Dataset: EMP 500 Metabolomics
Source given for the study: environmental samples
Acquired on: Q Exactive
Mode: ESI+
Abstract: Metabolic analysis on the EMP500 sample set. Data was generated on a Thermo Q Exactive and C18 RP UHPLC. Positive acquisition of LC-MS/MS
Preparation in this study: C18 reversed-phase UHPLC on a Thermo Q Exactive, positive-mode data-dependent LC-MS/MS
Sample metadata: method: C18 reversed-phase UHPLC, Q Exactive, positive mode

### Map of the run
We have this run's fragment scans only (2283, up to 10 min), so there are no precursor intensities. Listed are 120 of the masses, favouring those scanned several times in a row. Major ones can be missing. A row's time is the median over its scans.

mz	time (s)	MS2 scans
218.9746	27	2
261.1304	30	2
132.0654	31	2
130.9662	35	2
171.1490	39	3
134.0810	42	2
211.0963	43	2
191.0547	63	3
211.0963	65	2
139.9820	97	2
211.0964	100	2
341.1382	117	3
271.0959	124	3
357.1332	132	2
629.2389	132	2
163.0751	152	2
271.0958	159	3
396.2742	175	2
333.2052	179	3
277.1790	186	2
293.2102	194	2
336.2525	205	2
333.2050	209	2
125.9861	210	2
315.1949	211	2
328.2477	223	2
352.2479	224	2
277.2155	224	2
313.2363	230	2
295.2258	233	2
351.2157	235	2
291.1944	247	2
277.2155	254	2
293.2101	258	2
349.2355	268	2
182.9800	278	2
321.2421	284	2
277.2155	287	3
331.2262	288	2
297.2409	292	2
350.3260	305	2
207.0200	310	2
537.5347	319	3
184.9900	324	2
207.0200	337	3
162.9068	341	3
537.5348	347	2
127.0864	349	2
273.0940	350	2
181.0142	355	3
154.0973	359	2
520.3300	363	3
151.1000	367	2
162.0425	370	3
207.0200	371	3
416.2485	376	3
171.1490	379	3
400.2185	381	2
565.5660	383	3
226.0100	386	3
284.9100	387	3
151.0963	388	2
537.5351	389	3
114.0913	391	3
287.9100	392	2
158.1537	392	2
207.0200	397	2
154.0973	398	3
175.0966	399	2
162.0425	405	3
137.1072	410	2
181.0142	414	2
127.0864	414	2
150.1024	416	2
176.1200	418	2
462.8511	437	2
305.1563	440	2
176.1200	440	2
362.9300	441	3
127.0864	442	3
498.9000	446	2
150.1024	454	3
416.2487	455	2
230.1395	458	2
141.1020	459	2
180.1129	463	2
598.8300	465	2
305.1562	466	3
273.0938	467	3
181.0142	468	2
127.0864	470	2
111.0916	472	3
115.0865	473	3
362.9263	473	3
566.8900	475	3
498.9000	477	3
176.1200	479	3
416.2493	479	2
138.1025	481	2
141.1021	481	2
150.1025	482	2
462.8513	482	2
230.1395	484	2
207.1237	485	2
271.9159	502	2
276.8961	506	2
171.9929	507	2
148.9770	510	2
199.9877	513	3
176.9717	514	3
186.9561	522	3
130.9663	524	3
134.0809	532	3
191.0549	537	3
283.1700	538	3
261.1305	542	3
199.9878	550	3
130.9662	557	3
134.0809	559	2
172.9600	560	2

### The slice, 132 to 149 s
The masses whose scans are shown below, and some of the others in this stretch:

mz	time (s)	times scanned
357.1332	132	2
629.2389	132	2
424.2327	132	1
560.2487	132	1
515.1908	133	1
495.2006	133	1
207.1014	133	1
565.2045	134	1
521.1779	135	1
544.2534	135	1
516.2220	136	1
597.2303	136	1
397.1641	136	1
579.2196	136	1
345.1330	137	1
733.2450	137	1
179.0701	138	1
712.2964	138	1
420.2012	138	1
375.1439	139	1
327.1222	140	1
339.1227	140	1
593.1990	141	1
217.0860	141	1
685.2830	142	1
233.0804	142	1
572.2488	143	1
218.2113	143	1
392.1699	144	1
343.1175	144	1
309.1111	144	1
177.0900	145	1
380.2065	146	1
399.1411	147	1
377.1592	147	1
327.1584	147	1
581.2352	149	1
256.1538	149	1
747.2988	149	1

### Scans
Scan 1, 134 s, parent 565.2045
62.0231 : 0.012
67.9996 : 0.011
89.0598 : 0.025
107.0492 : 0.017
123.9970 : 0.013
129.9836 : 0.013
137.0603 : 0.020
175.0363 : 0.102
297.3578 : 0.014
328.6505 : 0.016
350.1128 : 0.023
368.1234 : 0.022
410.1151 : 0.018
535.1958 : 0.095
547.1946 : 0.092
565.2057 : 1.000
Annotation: Precursor loses H2O to 547.1946, CH2O to 535.1958. Small ions: 107.0492 C7H7O+, 89.0598 C4H9O2+. Commonly read as 89.0598 (polyethylene glycol unit), though other structures fit.

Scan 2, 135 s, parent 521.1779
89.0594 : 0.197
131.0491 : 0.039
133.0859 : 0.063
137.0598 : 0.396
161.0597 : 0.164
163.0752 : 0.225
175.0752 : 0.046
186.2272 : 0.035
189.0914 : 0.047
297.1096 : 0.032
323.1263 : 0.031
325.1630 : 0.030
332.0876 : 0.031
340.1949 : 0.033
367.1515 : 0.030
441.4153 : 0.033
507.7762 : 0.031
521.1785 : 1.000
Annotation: C27H30NaO9+; most likely C27H30O9 as [M+Na]+. No structure assigned. This ion alone may not settle the call. Estimated probability 0.86.
Annotated peaks: m/z 89.0594 C4H9O2+; m/z 131.0491 C9H7O+; m/z 133.0859 C6H13O3+; m/z 137.0598 C8H9O2+; m/z 161.0597 C10H9O2+; m/z 163.0752 C10H11O2+; m/z 175.0752 C11H11O2+; m/z 189.0914 C12H13O2+; m/z 297.1096 C16H18NaO4+; m/z 323.1263 C18H20NaO4+; m/z 367.1515 C20H24NaO5+; m/z 521.1785 precursor

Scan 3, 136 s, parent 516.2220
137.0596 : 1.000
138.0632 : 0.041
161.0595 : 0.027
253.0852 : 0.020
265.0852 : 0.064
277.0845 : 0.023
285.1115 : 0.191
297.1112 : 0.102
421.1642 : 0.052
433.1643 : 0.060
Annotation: Comes out with scan 2, and the two masses fit one molecule, C27H30O9, as [M+Na]+ there and [M+NH4]+ here. So this ion is probably C27H34NO9+.
Chance of each structure for C27H30O9 [M+NH4]+: COc1cc(C(CO)C(O)c2cc(OC)c3c(c2)C(CO)C(c2ccc(O)c(OC)c2)O3)ccc1O (45%); other (55%)
Annotated peaks: m/z 137.0596 C8H9O2+; m/z 265.0852 C17H13O3+; m/z 285.1115 C17H17O4+; m/z 297.1112 C18H17O4+; m/z 421.1642 C25H25O6+; m/z 433.1643 C26H25O6+

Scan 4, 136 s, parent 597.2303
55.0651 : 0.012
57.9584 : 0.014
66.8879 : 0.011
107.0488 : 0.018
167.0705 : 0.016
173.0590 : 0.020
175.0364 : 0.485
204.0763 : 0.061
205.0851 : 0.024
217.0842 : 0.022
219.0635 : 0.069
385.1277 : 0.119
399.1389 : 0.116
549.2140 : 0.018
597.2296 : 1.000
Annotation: Tentatively COc1cc(C(O)C(CO)Oc2ccc(C(O)C(CO)Oc3ccc(CCCO)cc3OC)cc2OC)ccc1O or a related isomer (C30H38O11, [M+Na]+). Estimated probability 0.51.
Chance of each structure for C30H38O11 [M+Na]+: COc1cc(C(O)C(CO)Oc2ccc(C(O)C(CO)Oc3ccc(CCCO)cc3OC)cc2OC)ccc1O (33%); other (67%)
Annotated peaks: m/z 173.0590 C11H9O2+; m/z 175.0364 C8H8NaO3+; m/z 204.0763 C10H13NaO3+•; m/z 205.0851 C12H13O3+; m/z 217.0842 C11H14NaO3+; m/z 219.0635 C10H12NaO4+; m/z 385.1277 C21H21O7+; m/z 597.2296 precursor

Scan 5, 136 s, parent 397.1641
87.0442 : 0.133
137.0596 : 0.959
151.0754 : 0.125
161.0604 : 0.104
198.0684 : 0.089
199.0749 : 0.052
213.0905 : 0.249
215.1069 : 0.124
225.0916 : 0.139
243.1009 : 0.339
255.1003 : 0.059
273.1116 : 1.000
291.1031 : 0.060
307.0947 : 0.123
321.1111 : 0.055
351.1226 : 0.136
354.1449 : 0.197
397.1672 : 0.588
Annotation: Precursor loses C2H6O to 351.1226. Small ions: 151.0754 C9H11O2+, 87.0442 C4H7O2+.

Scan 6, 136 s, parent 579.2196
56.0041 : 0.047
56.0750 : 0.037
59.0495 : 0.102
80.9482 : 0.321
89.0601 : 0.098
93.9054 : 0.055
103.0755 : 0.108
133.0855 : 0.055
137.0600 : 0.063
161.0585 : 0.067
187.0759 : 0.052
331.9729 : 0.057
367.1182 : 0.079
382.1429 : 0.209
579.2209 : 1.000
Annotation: Tentative composition C30H36NaO10+. This ion alone may not settle the call.

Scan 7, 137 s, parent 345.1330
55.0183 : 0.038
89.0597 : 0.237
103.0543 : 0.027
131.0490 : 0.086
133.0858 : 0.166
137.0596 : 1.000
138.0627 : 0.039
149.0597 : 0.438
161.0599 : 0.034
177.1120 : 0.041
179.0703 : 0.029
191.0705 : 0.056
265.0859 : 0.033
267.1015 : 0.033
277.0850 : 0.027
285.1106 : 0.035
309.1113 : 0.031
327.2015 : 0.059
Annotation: C19H21O6+; most likely C19H20O6 as [M+H]+. No structure assigned. Estimated probability 0.82.
Annotated peaks: m/z 89.0597 C4H9O2+; m/z 131.0490 C9H7O+; m/z 133.0858 C6H13O3+; m/z 137.0596 C8H9O2+; m/z 149.0597 C9H9O2+; m/z 191.0705 C11H11O3+

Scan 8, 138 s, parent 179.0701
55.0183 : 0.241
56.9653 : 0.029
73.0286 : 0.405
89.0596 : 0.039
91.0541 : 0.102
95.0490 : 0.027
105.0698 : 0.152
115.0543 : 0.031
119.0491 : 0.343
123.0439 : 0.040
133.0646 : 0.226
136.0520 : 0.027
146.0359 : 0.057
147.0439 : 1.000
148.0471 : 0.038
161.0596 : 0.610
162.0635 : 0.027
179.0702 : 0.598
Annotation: Coniferyl aldehyde, C10H10O3, [M+H]+, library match (level 2). SMILES COc1cc(C=CC=O)ccc1O. Belongs to Benzenoids / Phenols.
Annotated peaks: m/z 55.0183 C3H3O+; m/z 91.0541 C7H7+ benzyl/tropylium; m/z 95.0490 C6H7O+ (C4H4O2 lost); m/z 105.0698 C8H9+ (C2H2O3 lost); m/z 115.0543 C9H7+ (CH2O2 + H2O lost); m/z 119.0491 C8H7O+ (C2H4O2 lost); m/z 123.0439 C7H7O2+ from *c1ccc(O)c(OC)c1; m/z 133.0646 C9H9O+ (CH2O2 lost); m/z 147.0439 C9H7O2+ coumaroyl acylium; m/z 161.0596 C10H9O2+ (H2O lost); m/z 179.0702 precursor

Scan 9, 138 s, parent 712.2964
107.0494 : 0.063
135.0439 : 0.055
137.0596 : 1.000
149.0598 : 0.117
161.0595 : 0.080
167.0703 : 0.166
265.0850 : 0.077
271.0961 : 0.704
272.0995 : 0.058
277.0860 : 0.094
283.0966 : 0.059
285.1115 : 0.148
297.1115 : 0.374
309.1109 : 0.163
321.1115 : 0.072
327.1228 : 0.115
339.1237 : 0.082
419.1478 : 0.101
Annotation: C37H46NO13+; most likely C37H42O13 as [M+NH4]+. No structure assigned. Estimated probability 0.80.
Annotated peaks: m/z 107.0494 C7H7O+; m/z 135.0439 C8H7O2+; m/z 137.0596 C8H9O2+; m/z 149.0598 C9H9O2+; m/z 161.0595 C10H9O2+; m/z 167.0703 C9H11O3+; m/z 265.0850 C17H13O3+; m/z 271.0961 C16H15O4+; m/z 277.0860 C18H13O3+; m/z 283.0966 C17H15O4+; m/z 285.1115 C17H17O4+; m/z 297.1115 C18H17O4+; m/z 309.1109 C19H17O4+; m/z 321.1115 C20H17O4+; m/z 327.1228 C19H19O5+; m/z 339.1237 C20H19O5+; m/z 419.1478 C25H23O6+

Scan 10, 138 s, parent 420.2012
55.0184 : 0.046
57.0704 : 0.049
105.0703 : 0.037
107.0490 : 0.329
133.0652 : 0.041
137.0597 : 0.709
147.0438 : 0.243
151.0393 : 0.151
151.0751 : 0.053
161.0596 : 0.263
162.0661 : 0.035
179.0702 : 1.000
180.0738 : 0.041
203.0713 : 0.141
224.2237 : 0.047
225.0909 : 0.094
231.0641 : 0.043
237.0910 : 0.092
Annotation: Tentative composition C22H30NO7+. Estimated probability 0.61.
Annotated peaks: m/z 55.0184 C3H3O+; m/z 57.0704 C4H9+; m/z 107.0490 C7H7O+; m/z 133.0652 C9H9O+; m/z 137.0597 C8H9O2+; m/z 147.0438 C9H7O2+; m/z 151.0393 C8H7O3+; m/z 151.0751 C9H11O2+; m/z 161.0596 C10H9O2+; m/z 179.0702 C10H11O3+; m/z 225.0909 C15H13O2+; m/z 231.0641 C13H11O4+

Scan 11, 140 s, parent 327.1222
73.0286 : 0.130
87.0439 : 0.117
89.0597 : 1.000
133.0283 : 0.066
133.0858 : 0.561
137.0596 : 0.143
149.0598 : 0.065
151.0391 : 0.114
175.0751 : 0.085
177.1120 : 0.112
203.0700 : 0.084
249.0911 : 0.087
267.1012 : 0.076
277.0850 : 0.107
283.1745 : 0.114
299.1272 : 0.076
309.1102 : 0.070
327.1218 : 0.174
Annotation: The ion is C19H19O5+. Estimated probability 0.98.
Annotated peaks: m/z 73.0286 C3H5O2+; m/z 87.0439 C4H7O2+; m/z 133.0283 C8H5O2+; m/z 137.0596 C8H9O2+; m/z 149.0598 C9H9O2+; m/z 151.0391 C8H7O3+; m/z 175.0751 C11H11O2+; m/z 203.0700 C12H11O3+; m/z 249.0911 C17H13O2+ (C2H6O3 lost); m/z 267.1012 C17H15O3+ (C2H4O2 lost); m/z 277.0850 C18H13O3+; m/z 299.1272 C18H19O4+ (CO lost); m/z 327.1218 precursor

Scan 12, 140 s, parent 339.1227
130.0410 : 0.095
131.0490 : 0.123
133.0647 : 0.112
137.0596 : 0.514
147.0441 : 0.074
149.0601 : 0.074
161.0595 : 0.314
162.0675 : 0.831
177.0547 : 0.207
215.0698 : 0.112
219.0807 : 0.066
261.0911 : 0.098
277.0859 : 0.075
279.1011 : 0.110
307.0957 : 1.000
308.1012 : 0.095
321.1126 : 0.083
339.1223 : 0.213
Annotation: The ion is C20H19O5+. Estimated probability 1.00.
Annotated peaks: m/z 131.0490 C9H7O+; m/z 133.0647 C9H9O+; m/z 137.0596 C8H9O2+; m/z 147.0441 C9H7O2+; m/z 149.0601 C9H9O2+; m/z 161.0595 C10H9O2+; m/z 162.0675 C10H10O2+•; m/z 177.0547 C10H9O3+; m/z 215.0698 C13H11O3+; m/z 219.0807 C16H11O+; m/z 261.0911 C18H13O2+ (C2H6O3 lost); m/z 277.0859 C18H13O3+ (C2H6O2 lost); m/z 279.1011 C18H15O3+ (C2H4O2 lost); m/z 307.0957 C19H15O4+ (CH4O lost); m/z 321.1126 C20H17O4+ (H2O lost); m/z 339.1223 precursor

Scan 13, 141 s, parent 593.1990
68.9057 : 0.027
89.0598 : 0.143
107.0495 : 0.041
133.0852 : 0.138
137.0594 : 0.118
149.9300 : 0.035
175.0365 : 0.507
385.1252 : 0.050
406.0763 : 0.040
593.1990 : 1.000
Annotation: Small ions: 107.0495 C7H7O+, 89.0598 C4H9O2+. Commonly read as 89.0598 (polyethylene glycol unit), though other structures fit.

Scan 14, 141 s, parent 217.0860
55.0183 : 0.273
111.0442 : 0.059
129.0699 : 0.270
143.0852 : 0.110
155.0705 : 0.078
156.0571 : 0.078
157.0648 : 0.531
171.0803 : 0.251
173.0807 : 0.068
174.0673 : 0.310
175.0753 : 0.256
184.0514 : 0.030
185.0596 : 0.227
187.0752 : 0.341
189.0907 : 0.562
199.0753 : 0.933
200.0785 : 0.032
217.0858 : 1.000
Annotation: The ion is C13H13O3+. Estimated probability 1.00.
Annotated peaks: m/z 55.0183 C3H3O+; m/z 111.0442 C6H7O2+; m/z 129.0699 C10H9+ (C3H4O3 lost); m/z 143.0852 C11H11+ (C2H2O3 lost); m/z 157.0648 C11H9O+ (C2H4O2 lost); m/z 171.0803 C12H11O+ (CH2O2 lost); m/z 174.0673 C11H10O2+•; m/z 175.0753 C11H11O2+ (C2H2O lost); m/z 185.0596 C12H9O2+ (CH4O lost); m/z 187.0752 C12H11O2+ (CH2O lost); m/z 189.0907 C12H13O2+ (CO lost); m/z 199.0753 C13H11O2+ (H2O lost); m/z 217.0858 precursor

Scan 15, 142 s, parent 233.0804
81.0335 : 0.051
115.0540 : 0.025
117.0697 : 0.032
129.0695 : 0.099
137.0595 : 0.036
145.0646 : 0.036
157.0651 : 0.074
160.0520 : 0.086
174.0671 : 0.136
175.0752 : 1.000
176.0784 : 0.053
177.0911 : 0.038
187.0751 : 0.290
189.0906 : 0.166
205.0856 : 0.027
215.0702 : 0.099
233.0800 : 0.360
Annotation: The ion is C13H13O4+. Estimated probability 1.00.
Annotated peaks: m/z 81.0335 C5H5O+; m/z 129.0695 C10H9+; m/z 157.0651 C11H9O+ (C2H4O3 lost); m/z 174.0671 C11H10O2+•; m/z 175.0752 C11H11O2+ (C2H2O2 lost); m/z 187.0751 C12H11O2+ (CH2O2 lost); m/z 189.0906 C12H13O2+ (CO2 lost); m/z 215.0702 C13H11O3+ (H2O lost); m/z 233.0800 precursor

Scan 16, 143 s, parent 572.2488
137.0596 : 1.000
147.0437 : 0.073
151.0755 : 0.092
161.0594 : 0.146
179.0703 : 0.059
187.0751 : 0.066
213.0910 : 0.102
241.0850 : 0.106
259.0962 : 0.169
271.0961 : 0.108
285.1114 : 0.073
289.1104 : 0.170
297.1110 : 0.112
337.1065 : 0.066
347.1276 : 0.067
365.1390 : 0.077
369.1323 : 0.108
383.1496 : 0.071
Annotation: Small ions: 151.0755 C9H11O2+. Formula candidates: C30H38NO10+ 0.33.

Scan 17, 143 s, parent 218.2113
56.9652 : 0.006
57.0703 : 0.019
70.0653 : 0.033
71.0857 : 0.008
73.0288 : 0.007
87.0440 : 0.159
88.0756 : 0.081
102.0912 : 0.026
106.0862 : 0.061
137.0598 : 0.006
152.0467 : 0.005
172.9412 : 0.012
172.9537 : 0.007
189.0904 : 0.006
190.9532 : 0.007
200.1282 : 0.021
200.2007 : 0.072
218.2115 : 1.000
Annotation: The ion is C12H28NO2+. Estimated probability 1.00.
Annotated peaks: m/z 57.0703 C4H9+; m/z 71.0857 C5H11+; m/z 73.0288 C3H5O2+; m/z 87.0440 C4H7O2+; m/z 200.2007 C12H26NO+ (H2O lost); m/z 218.2115 precursor

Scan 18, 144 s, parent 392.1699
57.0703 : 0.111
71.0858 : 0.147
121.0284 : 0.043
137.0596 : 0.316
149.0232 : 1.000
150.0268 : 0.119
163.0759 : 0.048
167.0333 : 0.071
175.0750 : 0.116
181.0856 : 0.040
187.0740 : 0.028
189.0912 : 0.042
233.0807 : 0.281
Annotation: Likely Nortrachelogenin, COc1cc(CC2COC(=O)C2(O)Cc2ccc(O)c(OC)c2)ccc1O or a close isomer (C20H22O7, [M+NH4]+). Estimated probability 0.87. Likely class: Furanoid lignans.
Chance of each structure for C20H22O7 [M+NH4]+: Nortrachelogenin, COc1cc(CC2COC(=O)C2(O)Cc2ccc(O)c(OC)c2)ccc1O (12%); Hydroxymatairesinol, COc1cc(CC2C(=O)OCC2C(O)c2ccc(O)c(OC)c2)ccc1O (5%); COc1ccc(CC2COC(=O)C2(O)Cc2ccc(O)c(OC)c2)cc1O (in silico) (4%); other (79%)
Annotated peaks: m/z 57.0703 C4H9+; m/z 71.0858 C5H11+; m/z 121.0284 C7H5O2+; m/z 137.0596 C8H9O2+; m/z 149.0232 C8H5O3+; m/z 163.0759 C10H11O2+; m/z 167.0333 C8H7O4+; m/z 175.0750 C11H11O2+; m/z 189.0912 C12H13O2+; m/z 233.0807 C13H13O4+

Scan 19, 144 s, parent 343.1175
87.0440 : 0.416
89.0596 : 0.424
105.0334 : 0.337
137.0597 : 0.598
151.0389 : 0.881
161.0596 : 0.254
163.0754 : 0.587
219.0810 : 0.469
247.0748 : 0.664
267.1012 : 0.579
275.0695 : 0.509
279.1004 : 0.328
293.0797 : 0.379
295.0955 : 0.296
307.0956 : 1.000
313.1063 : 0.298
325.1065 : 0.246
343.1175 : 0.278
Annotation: The ion is C19H19O6+. Estimated probability 0.98.
Annotated peaks: m/z 87.0440 C4H7O2+; m/z 89.0596 C4H9O2+; m/z 105.0334 C7H5O+; m/z 137.0597 C8H9O2+; m/z 151.0389 C8H7O3+; m/z 161.0596 C10H9O2+; m/z 163.0754 C10H11O2+; m/z 219.0810 C16H11O+; m/z 247.0748 C17H11O2+; m/z 267.1012 C17H15O3+ (C2H4O3 lost); m/z 275.0695 C18H11O3+; m/z 279.1004 C18H15O3+ (CH2O2 + H2O lost); m/z 293.0797 C18H13O4+; m/z 295.0955 C18H15O4+ (CH4O2 lost); m/z 307.0956 C19H15O4+ (2 H2O lost); m/z 313.1063 C18H17O5+ (CH2O lost); m/z 325.1065 C19H17O5+ (H2O lost); m/z 343.1175 precursor

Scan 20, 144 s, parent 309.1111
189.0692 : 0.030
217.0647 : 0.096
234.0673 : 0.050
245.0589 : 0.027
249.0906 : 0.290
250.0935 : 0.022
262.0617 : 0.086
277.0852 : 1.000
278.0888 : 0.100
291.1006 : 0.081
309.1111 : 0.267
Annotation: C19H17O4+; most likely C19H16O4 as [M+H]+. No structure assigned. Estimated probability 0.71.
Annotated peaks: m/z 217.0647 C16H9O+ (C3H8O3 lost); m/z 249.0906 C17H13O2+ (C2H4O2 lost); m/z 277.0852 C18H13O3+ (CH4O lost); m/z 291.1006 C19H15O3+ (H2O lost); m/z 309.1111 precursor

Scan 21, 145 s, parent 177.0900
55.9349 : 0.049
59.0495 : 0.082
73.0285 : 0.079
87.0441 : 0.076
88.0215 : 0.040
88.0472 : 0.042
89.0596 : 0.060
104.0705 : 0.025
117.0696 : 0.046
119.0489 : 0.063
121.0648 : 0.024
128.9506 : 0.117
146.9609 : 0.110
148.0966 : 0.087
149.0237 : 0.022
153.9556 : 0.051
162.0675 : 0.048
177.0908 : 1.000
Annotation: Tentative composition C11H13O2+. This scan alone may not settle the call.

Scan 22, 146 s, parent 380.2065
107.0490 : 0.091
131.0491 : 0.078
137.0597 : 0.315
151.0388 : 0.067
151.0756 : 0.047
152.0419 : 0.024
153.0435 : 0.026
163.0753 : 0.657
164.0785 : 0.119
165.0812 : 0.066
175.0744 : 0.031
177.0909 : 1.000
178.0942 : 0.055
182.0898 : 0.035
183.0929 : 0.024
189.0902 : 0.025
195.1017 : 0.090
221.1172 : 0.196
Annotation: C20H30NO6+; most likely C20H26O6 as [M+NH4]+. No structure assigned. Estimated probability 0.96.
Annotated peaks: m/z 107.0490 C7H7O+; m/z 131.0491 C9H7O+; m/z 137.0597 C8H9O2+; m/z 151.0388 C8H7O3+; m/z 151.0756 C9H11O2+; m/z 163.0753 C10H11O2+; m/z 177.0909 C11H13O2+; m/z 195.1017 C11H15O3+; m/z 221.1172 C13H17O3+

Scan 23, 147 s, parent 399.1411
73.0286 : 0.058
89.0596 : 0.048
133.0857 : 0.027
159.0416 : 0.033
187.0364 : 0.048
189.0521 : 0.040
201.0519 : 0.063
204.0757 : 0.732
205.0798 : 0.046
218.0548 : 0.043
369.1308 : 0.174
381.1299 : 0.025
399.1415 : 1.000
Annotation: C20H24NaO7+; most likely C20H24O7 as [M+Na]+. No structure assigned. Estimated probability 0.99.
Chance of each structure for C20H24O7 [M+Na]+: COc1cc(C(=O)C(CO)Oc2ccc(CCCO)cc2OC)ccc1O (in silico) (21%); other (79%)
Annotated peaks: m/z 73.0286 C3H5O2+; m/z 89.0596 C4H9O2+; m/z 159.0416 C8H8NaO2+; m/z 187.0364 C9H8NaO3+; m/z 189.0521 C9H10NaO3+; m/z 201.0519 C10H10NaO3+; m/z 204.0757 C10H13NaO3+•; m/z 369.1308 C19H22NaO6+ (CH2O lost); m/z 399.1415 precursor

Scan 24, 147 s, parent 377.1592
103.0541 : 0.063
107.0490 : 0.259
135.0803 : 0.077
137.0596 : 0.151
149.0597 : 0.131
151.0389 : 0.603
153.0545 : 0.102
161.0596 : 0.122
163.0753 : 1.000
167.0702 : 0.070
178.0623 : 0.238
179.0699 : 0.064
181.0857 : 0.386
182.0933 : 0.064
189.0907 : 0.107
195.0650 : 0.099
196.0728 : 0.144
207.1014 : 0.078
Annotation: Comes out with scan 23, and together they fit one molecule, C20H24O7, as [M+Na]+ there and [M+H]+ here. The ion is then C20H25O7+.
Annotated peaks: m/z 103.0541 C8H7+; m/z 107.0490 C7H7O+; m/z 135.0803 C9H11O+; m/z 137.0596 C8H9O2+; m/z 149.0597 C9H9O2+; m/z 151.0389 C8H7O3+; m/z 153.0545 C8H9O3+; m/z 161.0596 C10H9O2+; m/z 163.0753 C10H11O2+; m/z 167.0702 C9H11O3+; m/z 178.0623 C10H10O3+•; m/z 179.0699 C10H11O3+; m/z 181.0857 C10H13O3+; m/z 189.0907 C12H13O2+; m/z 195.0650 C10H11O4+; m/z 196.0728 C10H12O4+•; m/z 207.1014 C12H15O3+

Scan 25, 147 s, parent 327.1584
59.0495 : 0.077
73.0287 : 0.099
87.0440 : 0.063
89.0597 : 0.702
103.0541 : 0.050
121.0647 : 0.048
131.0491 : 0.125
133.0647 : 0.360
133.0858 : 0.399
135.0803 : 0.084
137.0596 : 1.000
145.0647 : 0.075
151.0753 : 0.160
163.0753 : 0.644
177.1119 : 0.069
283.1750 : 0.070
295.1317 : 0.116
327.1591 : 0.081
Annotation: The ion is C20H23O4+. Estimated probability 1.00.
Annotated peaks: m/z 59.0495 C3H7O+; m/z 73.0287 C3H5O2+; m/z 87.0440 C4H7O2+; m/z 103.0541 C8H7+; m/z 121.0647 C8H9O+; m/z 131.0491 C9H7O+; m/z 133.0647 C9H9O+; m/z 135.0803 C9H11O+; m/z 137.0596 C8H9O2+; m/z 145.0647 C10H9O+; m/z 151.0753 C9H11O2+; m/z 163.0753 C10H11O2+; m/z 295.1317 C19H19O3+ (CH4O lost); m/z 327.1591 precursor

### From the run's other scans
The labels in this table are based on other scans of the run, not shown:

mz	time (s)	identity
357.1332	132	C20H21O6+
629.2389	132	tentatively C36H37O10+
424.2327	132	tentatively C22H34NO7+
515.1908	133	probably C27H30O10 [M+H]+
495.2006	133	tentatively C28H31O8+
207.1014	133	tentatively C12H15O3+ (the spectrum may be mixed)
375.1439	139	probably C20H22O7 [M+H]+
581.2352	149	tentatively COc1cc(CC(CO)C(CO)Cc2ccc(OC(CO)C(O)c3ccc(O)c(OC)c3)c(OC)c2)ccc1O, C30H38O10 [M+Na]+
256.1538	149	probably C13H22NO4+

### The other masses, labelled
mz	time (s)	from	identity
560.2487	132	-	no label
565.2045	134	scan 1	no label
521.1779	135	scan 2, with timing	probably [M+Na]+ of the molecule that gives 516.2220 (C27H30O9)
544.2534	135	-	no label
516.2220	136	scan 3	probably C27H30O9 [M+NH4]+
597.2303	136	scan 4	tentatively COc1cc(C(O)C(CO)Oc2ccc(C(O)C(CO)Oc3ccc(CCCO)cc3OC)cc2OC)ccc1O or an isomer, C30H38O11 [M+Na]+
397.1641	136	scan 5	no label
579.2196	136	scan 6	tentatively C30H36NaO10+
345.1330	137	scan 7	probably C19H20O6 [M+H]+
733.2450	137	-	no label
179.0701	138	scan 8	putatively Coniferyl aldehyde, C10H10O3 [M+H]+
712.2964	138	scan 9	probably C37H42O13 [M+NH4]+
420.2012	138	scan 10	tentatively C22H30NO7+
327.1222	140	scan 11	C19H19O5+
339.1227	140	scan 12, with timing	probably [M+H-2H2O]+ of the molecule that gives 375.1439 (C20H22O7)
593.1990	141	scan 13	no label
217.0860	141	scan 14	C13H13O3+
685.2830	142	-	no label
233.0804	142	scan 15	C13H13O4+
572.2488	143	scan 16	no label
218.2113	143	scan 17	C12H28NO2+
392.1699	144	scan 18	likely Nortrachelogenin or an isomer, C20H22O7 [M+NH4]+
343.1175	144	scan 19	C19H19O6+
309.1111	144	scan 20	probably C19H16O4 [M+H]+
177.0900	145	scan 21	tentatively C11H13O2+
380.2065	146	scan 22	probably C20H26O6 [M+NH4]+
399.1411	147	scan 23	probably C20H24O7 [M+Na]+
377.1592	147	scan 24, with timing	probably [M+H]+ of the molecule that gives 399.1411 (C20H24O7)
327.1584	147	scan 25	C20H23O4+
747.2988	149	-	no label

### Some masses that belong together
- At 136 s, 2 masses probably come from one molecule, C27H30O9: 516.2220 [M+NH4]+ and 521.1779 [M+Na]+.
- At 139 s, 2 masses probably come from one molecule, C20H22O7: 375.1439 [M+H]+ and 339.1227 [M+H-2H2O]+.
- At 147 s, 2 masses probably come from one molecule, C20H24O7: 399.1411 [M+Na]+ and 377.1592 [M+H]+.